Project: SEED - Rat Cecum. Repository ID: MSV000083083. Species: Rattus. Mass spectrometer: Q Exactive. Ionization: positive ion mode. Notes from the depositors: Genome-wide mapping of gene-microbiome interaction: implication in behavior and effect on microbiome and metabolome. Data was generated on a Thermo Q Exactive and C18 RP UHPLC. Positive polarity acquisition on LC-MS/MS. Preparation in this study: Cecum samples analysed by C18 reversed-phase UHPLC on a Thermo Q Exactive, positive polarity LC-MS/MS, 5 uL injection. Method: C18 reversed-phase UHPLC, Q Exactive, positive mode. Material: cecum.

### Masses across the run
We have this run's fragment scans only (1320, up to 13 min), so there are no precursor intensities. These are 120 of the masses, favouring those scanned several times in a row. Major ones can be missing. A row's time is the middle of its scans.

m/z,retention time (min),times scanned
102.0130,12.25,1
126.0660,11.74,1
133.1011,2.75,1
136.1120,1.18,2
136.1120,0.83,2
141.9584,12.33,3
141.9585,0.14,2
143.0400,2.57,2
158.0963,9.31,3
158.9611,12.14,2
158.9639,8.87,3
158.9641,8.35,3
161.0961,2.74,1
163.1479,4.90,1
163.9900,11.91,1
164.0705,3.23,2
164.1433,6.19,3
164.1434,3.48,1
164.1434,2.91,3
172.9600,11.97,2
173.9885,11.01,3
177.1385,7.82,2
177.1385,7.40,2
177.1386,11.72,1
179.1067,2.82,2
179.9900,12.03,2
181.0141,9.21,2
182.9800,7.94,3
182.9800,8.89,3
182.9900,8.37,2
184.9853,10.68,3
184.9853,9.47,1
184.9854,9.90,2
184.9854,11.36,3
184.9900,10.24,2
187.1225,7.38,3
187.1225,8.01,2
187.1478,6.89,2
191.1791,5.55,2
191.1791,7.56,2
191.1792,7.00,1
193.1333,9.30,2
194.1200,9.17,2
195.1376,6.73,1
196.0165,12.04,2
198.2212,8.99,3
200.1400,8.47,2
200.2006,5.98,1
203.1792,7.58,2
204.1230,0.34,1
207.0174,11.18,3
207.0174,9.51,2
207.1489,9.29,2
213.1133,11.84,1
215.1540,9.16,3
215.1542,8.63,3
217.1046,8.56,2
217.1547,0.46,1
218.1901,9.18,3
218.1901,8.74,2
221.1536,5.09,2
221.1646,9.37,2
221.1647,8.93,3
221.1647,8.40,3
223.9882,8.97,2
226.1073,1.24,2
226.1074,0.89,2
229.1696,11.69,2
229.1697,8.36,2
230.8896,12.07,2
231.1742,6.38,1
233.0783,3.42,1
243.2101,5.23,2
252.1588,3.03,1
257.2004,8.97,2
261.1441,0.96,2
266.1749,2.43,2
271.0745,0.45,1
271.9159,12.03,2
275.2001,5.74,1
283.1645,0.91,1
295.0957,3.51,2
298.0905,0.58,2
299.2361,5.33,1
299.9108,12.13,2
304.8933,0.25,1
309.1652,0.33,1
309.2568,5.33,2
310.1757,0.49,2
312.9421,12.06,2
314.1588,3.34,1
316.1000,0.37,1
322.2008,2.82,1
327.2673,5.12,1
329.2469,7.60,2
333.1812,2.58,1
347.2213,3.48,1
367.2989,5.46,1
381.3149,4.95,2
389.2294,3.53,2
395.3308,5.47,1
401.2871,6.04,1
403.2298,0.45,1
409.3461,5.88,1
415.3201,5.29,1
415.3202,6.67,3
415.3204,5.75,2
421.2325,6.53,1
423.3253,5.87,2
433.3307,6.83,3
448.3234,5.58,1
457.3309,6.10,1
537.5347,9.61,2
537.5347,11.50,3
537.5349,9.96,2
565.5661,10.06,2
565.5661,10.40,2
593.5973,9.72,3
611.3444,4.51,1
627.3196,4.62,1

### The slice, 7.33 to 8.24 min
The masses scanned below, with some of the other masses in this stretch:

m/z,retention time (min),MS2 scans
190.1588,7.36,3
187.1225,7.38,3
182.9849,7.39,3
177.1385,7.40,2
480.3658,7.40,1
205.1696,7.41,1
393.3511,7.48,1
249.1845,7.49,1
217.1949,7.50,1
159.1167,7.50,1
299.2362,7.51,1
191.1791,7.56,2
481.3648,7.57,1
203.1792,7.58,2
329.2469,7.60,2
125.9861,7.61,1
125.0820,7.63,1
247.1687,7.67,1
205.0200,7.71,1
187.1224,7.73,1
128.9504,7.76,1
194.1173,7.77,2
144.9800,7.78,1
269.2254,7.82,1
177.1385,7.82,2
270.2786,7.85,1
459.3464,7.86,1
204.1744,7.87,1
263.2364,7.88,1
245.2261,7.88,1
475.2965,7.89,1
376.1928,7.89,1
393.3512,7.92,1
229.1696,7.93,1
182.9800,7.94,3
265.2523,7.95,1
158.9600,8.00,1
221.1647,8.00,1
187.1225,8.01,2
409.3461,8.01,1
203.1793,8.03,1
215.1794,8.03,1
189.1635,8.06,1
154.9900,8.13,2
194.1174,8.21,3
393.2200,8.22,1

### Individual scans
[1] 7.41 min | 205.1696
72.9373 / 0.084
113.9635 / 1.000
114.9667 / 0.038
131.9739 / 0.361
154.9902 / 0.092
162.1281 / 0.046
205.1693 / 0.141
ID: Best ion formula, uncertain: C13H21N2+. The call may need more than this one scan. Some main peaks are unassigned, so the spectrum may be mixed.

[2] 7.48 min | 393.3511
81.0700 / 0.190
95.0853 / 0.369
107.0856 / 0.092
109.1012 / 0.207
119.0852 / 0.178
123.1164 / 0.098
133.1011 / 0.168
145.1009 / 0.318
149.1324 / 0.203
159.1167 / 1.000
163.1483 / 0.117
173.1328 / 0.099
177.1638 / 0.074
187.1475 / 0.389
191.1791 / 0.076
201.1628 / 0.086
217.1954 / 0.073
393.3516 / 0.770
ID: Best ion formula, uncertain: C29H45+.
Chance of each structure for C29H44 [M+H]+: 12% Cc1ccc2c(c1C)CCC1C2(C)CCC2C3(C)CCCC(C)(C)C3CCC12C; 88% none of these
Peaks: 81.0700 C6H9+; 95.0853 C7H11+; 107.0856 C8H11+; 109.1012 C8H13+; 119.0852 C9H11+; 123.1164 C9H15+; 133.1011 C10H13+; 145.1009 C11H13+; 149.1324 C11H17+; 159.1167 C12H15+; 163.1483 C12H19+; 173.1328 C13H17+; 177.1638 C13H21+; 187.1475 C14H19+; 191.1791 C14H23+; 201.1628 C15H21+; 217.1954 C16H25+; 393.3516 C29H45+ precursor

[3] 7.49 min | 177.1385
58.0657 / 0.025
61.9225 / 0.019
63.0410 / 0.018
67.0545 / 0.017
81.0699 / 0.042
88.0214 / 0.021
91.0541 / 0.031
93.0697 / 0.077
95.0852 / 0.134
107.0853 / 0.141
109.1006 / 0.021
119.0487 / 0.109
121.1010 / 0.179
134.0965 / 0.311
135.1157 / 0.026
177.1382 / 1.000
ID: C11H17N2+; most likely C11H16N2 as [M+H]+. No structure assigned.
Chance of each structure for C11H16N2 [M+H]+: 10% 1-(3-Methylphenyl)piperazine, Cc1cccc(N2CCNCC2)c1; 6% 1-(4-methylphenyl)piperazine, Cc1ccc(N2CCNCC2)cc1; 4% Ortho-Methylphenylpiperazine, Cc1ccccc1N1CCNCC1; 80% none of these
Peaks: 58.0657 C3H8N+; 67.0545 C5H7+; 81.0699 C6H9+; 91.0541 C7H7+; 93.0697 C7H9+; 95.0852 C7H11+; 107.0853 C8H11+; 109.1006 C8H13+; 121.1010 C9H13+; 134.0965 C9H12N+; 177.1382 C11H17N2+ precursor

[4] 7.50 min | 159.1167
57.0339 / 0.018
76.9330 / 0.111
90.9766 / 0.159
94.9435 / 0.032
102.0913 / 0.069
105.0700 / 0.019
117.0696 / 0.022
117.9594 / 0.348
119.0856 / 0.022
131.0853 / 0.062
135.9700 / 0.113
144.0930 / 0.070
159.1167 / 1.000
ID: The ion is C12H15+. May be an in-source fragment.

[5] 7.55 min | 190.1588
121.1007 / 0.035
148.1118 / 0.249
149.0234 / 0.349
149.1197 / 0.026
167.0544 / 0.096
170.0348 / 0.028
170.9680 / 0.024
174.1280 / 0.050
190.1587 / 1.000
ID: The ion is C13H20N+.

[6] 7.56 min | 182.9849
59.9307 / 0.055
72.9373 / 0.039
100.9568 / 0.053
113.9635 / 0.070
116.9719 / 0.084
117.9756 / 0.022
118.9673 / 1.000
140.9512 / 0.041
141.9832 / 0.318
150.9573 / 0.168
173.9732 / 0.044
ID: Likely inorganic or metal-containing ion.

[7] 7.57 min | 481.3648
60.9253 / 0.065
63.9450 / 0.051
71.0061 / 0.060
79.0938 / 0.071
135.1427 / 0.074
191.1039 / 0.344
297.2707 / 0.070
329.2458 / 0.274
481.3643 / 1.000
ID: Best ion formula, uncertain: C30H50NaO3+. This scan alone may not settle the call.
Peaks: 191.1039 C10H16NaO2+; 329.2458 C20H34NaO2+; 481.3643 C30H50NaO3+ precursor

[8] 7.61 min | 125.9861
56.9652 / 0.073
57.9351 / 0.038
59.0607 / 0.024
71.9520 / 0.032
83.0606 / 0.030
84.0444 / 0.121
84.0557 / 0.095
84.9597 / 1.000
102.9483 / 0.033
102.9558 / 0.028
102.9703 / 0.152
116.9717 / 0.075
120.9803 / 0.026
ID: Likely calcium adduct ion: CaC3H4NO2+.

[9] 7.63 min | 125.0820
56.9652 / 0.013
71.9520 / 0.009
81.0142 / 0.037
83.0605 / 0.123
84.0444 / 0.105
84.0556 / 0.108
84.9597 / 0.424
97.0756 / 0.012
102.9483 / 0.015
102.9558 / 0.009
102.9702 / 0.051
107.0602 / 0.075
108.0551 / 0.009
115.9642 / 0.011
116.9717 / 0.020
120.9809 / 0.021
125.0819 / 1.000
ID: Low-mass fragments fit 84.0556 C3H6N3+, 84.0444 C4H6NO+, 83.0605 C4H7N2+. Commonly read as 84.0444 (glutamate or glutamine fragment), though other structures fit.

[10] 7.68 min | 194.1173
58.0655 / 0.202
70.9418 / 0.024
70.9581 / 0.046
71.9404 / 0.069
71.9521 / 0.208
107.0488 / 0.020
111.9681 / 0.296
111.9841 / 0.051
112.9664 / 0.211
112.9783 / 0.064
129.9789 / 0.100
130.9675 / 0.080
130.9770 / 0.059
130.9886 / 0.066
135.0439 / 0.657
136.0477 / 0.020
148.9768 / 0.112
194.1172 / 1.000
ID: C11H16NO2+; most likely C11H16NO2 as [M]+. No structure assigned.

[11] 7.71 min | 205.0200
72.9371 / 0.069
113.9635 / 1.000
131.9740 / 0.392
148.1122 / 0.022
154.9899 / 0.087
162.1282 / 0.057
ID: Likely inorganic or metal-containing ion.

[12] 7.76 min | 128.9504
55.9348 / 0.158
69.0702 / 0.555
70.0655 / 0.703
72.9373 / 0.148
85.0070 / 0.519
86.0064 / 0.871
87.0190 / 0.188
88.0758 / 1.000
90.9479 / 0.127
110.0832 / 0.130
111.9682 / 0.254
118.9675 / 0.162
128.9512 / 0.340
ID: Likely iron adduct ion: FeC2H3NO2+. This scan alone may not settle the call.

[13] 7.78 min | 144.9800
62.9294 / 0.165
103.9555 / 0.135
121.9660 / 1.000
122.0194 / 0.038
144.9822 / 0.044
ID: Likely inorganic or metal-containing ion. This scan alone may not settle the call.

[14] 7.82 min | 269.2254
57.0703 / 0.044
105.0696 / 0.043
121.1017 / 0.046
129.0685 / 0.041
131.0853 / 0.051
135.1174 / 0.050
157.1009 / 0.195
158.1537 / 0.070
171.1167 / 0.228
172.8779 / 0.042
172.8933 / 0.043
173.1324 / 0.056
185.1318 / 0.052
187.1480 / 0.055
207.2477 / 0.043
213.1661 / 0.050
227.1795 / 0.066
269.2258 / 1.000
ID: Best ion formula, uncertain: C20H29+.
Chance of each structure for C20H28 [M+H]+: 8% CC1=CCC2(C)C(CCC2C(C)C)c2cc(C)ccc21; 3% C=C(C)c1ccc2c(c1)CCC1C(C)(C)CCCC21C; 89% none of these
Peaks: 57.0703 C4H9+; 105.0696 C8H9+; 121.1017 C9H13+; 131.0853 C10H11+; 135.1174 C10H15+; 157.1009 C12H13+; 171.1167 C13H15+; 173.1324 C13H17+; 185.1318 C14H17+; 187.1480 C14H19+; 227.1795 C17H23+; 269.2258 C20H29+ precursor

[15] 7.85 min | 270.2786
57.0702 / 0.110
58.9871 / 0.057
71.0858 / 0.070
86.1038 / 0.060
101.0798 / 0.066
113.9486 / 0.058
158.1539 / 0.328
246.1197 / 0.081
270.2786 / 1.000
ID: C17H36NO+; most likely C17H35NO as [M+H]+. No structure assigned. This scan alone may not settle the call.
Peaks: 57.0702 C4H9+; 71.0858 C5H11+; 158.1539 C9H20NO+; 270.2786 C17H36NO+ precursor

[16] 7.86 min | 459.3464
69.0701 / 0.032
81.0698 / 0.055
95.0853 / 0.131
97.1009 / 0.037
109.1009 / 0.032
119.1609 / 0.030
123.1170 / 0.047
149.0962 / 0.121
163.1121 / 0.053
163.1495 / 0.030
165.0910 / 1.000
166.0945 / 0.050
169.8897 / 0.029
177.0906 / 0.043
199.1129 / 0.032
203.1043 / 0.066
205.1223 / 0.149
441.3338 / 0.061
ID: C29H47O4+; most likely C29H46O4 as [M+H]+. No structure assigned. Likely class: Prenol lipids.
Chance of each structure for C29H46O4 [M+H]+: 9% CC(=CCCC(C)CCCC(C)CCCC1(C)CCc2c(C)c(O)c(C)c(C)c2O1)C(=O)O (in silico); 7% Cc1c(C)c2c(c(C=O)c1O)CCC(C)(C(=O)CCC(C)CCCC(C)CCCC(C)C)O2; 4% Cc1c(C)c2c(c(C)c1OCCCCC(=O)O)CCC(C)(C=CCC(C)CCCC(C)C)O2; 80% none of these
Peaks: 81.0698 C6H9+; 95.0853 C7H11+; 123.1170 C9H15+; 149.0962 C10H13O+; 163.1121 C11H15O+; 165.0910 C10H13O2+; 177.0906 C11H13O2+; 205.1223 C13H17O2+

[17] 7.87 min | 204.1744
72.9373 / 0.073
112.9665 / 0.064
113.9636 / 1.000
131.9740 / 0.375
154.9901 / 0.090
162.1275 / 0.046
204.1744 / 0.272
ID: The ion is C14H22N+. Another ion of the same compound would help confirm this. Some main peaks are unassigned, so the spectrum may be mixed.

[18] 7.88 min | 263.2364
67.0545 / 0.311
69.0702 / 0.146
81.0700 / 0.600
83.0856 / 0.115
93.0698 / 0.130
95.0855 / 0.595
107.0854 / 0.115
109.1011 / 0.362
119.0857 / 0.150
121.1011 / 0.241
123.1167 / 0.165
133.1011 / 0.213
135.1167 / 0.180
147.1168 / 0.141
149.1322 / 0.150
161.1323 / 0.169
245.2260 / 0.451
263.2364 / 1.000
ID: The ion is C18H31O+. Likely class: Fatty Acyls.
Peaks: 67.0545 C5H7+; 69.0702 C5H9+; 81.0700 C6H9+; 83.0856 C6H11+; 93.0698 C7H9+; 95.0855 C7H11+; 107.0854 C8H11+; 109.1011 C8H13+; 119.0857 C9H11+; 121.1011 C9H13+; 123.1167 C9H15+; 133.1011 C10H13+; 135.1167 C10H15+; 147.1168 C11H15+; 149.1322 C11H17+; 161.1323 C12H17+; 245.2260 C18H29+; 263.2364 C18H31O+ precursor

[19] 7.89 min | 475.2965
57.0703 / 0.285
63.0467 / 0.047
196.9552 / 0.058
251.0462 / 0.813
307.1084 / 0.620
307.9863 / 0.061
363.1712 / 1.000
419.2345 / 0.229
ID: Tentatively bis(2,4-ditert-butylphenyl) hydrogen phosphate, CC(C)(C)c1ccc(OP(=O)(O)Oc2ccc(C(C)(C)C)cc2C(C)(C)C)c(C(C)(C)C)c1 (C28H43O4P, [M+H]+). Likely class: Organic phosphoric acids and derivatives.
Chance of each structure for C28H43O4P [M+H]+: 58% bis(2,4-ditert-butylphenyl) hydrogen phosphate, CC(C)(C)c1ccc(OP(=O)(O)Oc2ccc(C(C)(C)C)cc2C(C)(C)C)c(C(C)(C)C)c1; 42% none of these
Peaks: 57.0703 C4H9+; 251.0462 C12H12O4P+; 307.1084 C16H20O4P+; 363.1712 C20H28O4P+; 419.2345 C24H36O4P+

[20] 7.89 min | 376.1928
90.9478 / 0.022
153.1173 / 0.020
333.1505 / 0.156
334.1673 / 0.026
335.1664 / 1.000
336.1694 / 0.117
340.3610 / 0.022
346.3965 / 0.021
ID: Candidate ion formulas, none certain: C21H30NO3S+, score 0.34.

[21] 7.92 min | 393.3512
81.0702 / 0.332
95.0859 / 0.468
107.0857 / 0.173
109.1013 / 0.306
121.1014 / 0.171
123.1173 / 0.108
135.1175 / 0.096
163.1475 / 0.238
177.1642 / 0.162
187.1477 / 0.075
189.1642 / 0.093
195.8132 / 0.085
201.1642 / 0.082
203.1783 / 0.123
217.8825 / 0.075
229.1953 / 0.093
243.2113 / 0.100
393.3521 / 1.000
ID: Best ion formula, uncertain: C29H45+.
Peaks: 81.0702 C6H9+; 95.0859 C7H11+; 107.0857 C8H11+; 109.1013 C8H13+; 121.1014 C9H13+; 123.1173 C9H15+; 135.1175 C10H15+; 163.1475 C12H19+; 177.1642 C13H21+; 187.1477 C14H19+; 189.1642 C14H21+; 201.1642 C15H21+; 203.1783 C15H23+; 229.1953 C17H25+; 243.2113 C18H27+; 393.3521 C29H45+ precursor

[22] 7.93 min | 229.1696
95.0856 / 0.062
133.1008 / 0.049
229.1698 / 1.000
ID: C15H21N2+; most likely C15H20N2 as [M+H]+. No structure assigned. This scan alone may not settle the call.
Peaks: 95.0856 C7H11+; 133.1008 C10H13+; 229.1698 C15H21N2+ precursor

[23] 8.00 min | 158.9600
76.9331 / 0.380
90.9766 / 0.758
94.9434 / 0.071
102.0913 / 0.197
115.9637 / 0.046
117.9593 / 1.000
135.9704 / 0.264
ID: Likely inorganic or metal-containing ion.

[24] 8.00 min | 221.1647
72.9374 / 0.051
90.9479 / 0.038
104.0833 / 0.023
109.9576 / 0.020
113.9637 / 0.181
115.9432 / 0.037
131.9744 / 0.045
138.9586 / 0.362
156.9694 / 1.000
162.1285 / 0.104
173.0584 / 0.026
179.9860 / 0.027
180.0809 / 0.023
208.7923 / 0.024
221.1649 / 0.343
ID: Likely inorganic or metal-containing ion.

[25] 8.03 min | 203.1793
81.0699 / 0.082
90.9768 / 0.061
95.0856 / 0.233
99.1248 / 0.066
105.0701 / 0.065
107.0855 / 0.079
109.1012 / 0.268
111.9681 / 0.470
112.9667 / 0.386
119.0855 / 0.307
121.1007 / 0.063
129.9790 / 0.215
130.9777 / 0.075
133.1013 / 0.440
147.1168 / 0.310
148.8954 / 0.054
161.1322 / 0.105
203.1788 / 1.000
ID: The ion is C15H23+.
Peaks: 81.0699 C6H9+; 95.0856 C7H11+; 105.0701 C8H9+; 107.0855 C8H11+; 109.1012 C8H13+; 119.0855 C9H11+; 121.1007 C9H13+; 133.1013 C10H13+; 147.1168 C11H15+; 161.1322 C12H17+; 203.1788 C15H23+ precursor

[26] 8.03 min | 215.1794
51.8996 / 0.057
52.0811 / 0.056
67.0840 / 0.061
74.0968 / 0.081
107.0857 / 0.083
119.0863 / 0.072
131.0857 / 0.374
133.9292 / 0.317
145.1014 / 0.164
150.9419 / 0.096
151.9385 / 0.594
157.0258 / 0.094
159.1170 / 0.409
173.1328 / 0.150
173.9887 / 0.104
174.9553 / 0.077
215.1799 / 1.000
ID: The ion is C16H23+. This scan alone may not settle the call.

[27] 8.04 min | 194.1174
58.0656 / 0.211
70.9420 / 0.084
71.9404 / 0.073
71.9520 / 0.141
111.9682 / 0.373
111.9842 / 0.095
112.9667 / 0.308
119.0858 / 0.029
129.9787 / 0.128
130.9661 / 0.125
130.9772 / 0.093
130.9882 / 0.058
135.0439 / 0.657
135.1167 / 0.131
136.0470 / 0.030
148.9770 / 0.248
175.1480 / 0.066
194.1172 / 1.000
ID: C11H16NO2+; most likely C11H16NO2 as [M]+. No structure assigned.

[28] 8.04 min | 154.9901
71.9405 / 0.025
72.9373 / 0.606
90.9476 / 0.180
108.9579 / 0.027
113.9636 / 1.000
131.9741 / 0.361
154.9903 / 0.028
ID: Likely inorganic or metal-containing ion.

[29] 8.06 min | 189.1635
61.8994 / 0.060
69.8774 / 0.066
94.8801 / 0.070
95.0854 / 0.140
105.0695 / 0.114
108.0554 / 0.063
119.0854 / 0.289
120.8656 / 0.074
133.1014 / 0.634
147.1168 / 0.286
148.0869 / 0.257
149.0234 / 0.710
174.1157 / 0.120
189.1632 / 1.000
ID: The ion is C14H21+. This scan alone may not settle the call.
Chance of each structure for C14H22O [M+H-H2O]+: 9% C=C(C)C1CCC2(C)CCC(O)C=C2C1; 3% CC1(O)CCC2C=CCC3C(C21)C3(C)C (in silico); 3% CC1=CC2(C=CC(C)O2)C(C(C)C)CC1; 85% none of these
Peaks: 95.0854 C7H11+; 105.0695 C8H9+; 119.0854 C9H11+; 133.1014 C10H13+; 147.1168 C11H15+; 189.1632 C14H21+ precursor

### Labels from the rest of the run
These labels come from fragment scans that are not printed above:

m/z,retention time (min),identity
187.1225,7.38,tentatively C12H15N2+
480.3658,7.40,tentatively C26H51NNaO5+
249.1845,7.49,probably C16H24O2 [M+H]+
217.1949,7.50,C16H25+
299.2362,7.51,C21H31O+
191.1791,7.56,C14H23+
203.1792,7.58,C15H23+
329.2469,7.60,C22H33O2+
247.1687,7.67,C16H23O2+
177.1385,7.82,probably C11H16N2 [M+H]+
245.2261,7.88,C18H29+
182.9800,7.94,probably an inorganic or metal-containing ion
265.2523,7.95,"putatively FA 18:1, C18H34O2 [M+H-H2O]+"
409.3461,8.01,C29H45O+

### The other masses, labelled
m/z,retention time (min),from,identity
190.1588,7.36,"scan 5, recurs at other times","probably C13H20N+ (perhaps background, or a peak's tail)"
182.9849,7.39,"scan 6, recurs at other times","probably an inorganic or metal-containing ion (perhaps background, or a peak's tail)"
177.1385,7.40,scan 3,probably C11H16N2 [M+H]+
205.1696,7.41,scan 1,tentatively C13H21N2+ (the spectrum may be mixed)
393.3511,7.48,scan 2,tentatively C29H45+
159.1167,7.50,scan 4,probably C12H15+
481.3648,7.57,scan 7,tentatively C30H50NaO3+
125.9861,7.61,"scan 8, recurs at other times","probably a calcium adduct ion (perhaps background, or a peak's tail)"
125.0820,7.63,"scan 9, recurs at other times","not assigned (perhaps background, or a peak's tail)"
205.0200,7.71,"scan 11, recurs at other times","probably an inorganic or metal-containing ion (perhaps background, or a peak's tail)"
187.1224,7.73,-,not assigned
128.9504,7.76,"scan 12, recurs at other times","probably an iron adduct ion (perhaps background, or a peak's tail)"
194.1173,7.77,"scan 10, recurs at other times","probably C11H16NO2 [M]+ (perhaps background, or a peak's tail)"
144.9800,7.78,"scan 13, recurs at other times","probably an inorganic or metal-containing ion (perhaps background, or a peak's tail)"
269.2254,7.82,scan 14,tentatively C20H29+
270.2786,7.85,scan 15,probably C17H35NO [M+H]+
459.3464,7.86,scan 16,probably C29H46O4 [M+H]+
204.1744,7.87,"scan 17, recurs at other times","probably C14H22N+ (the spectrum may be mixed) (perhaps background, or a peak's tail)"
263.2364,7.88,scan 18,C18H31O+
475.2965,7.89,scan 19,"tentatively bis(2,4-ditert-butylphenyl) hydrogen phosphate, C28H43O4P [M+H]+, usually a lab contaminant"
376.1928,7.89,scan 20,not assigned
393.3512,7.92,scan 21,tentatively C29H45+
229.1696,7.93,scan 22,probably C15H20N2 [M+H]+
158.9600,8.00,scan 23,probably an inorganic or metal-containing ion
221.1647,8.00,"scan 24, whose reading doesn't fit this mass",not assigned
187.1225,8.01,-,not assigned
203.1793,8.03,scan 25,C15H23+
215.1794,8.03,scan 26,probably C16H23+
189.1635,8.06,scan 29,probably C14H21+
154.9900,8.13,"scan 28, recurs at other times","probably an inorganic or metal-containing ion (perhaps background, or a peak's tail)"
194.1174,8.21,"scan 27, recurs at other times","probably C11H16NO2 [M]+ (perhaps background, or a peak's tail)"
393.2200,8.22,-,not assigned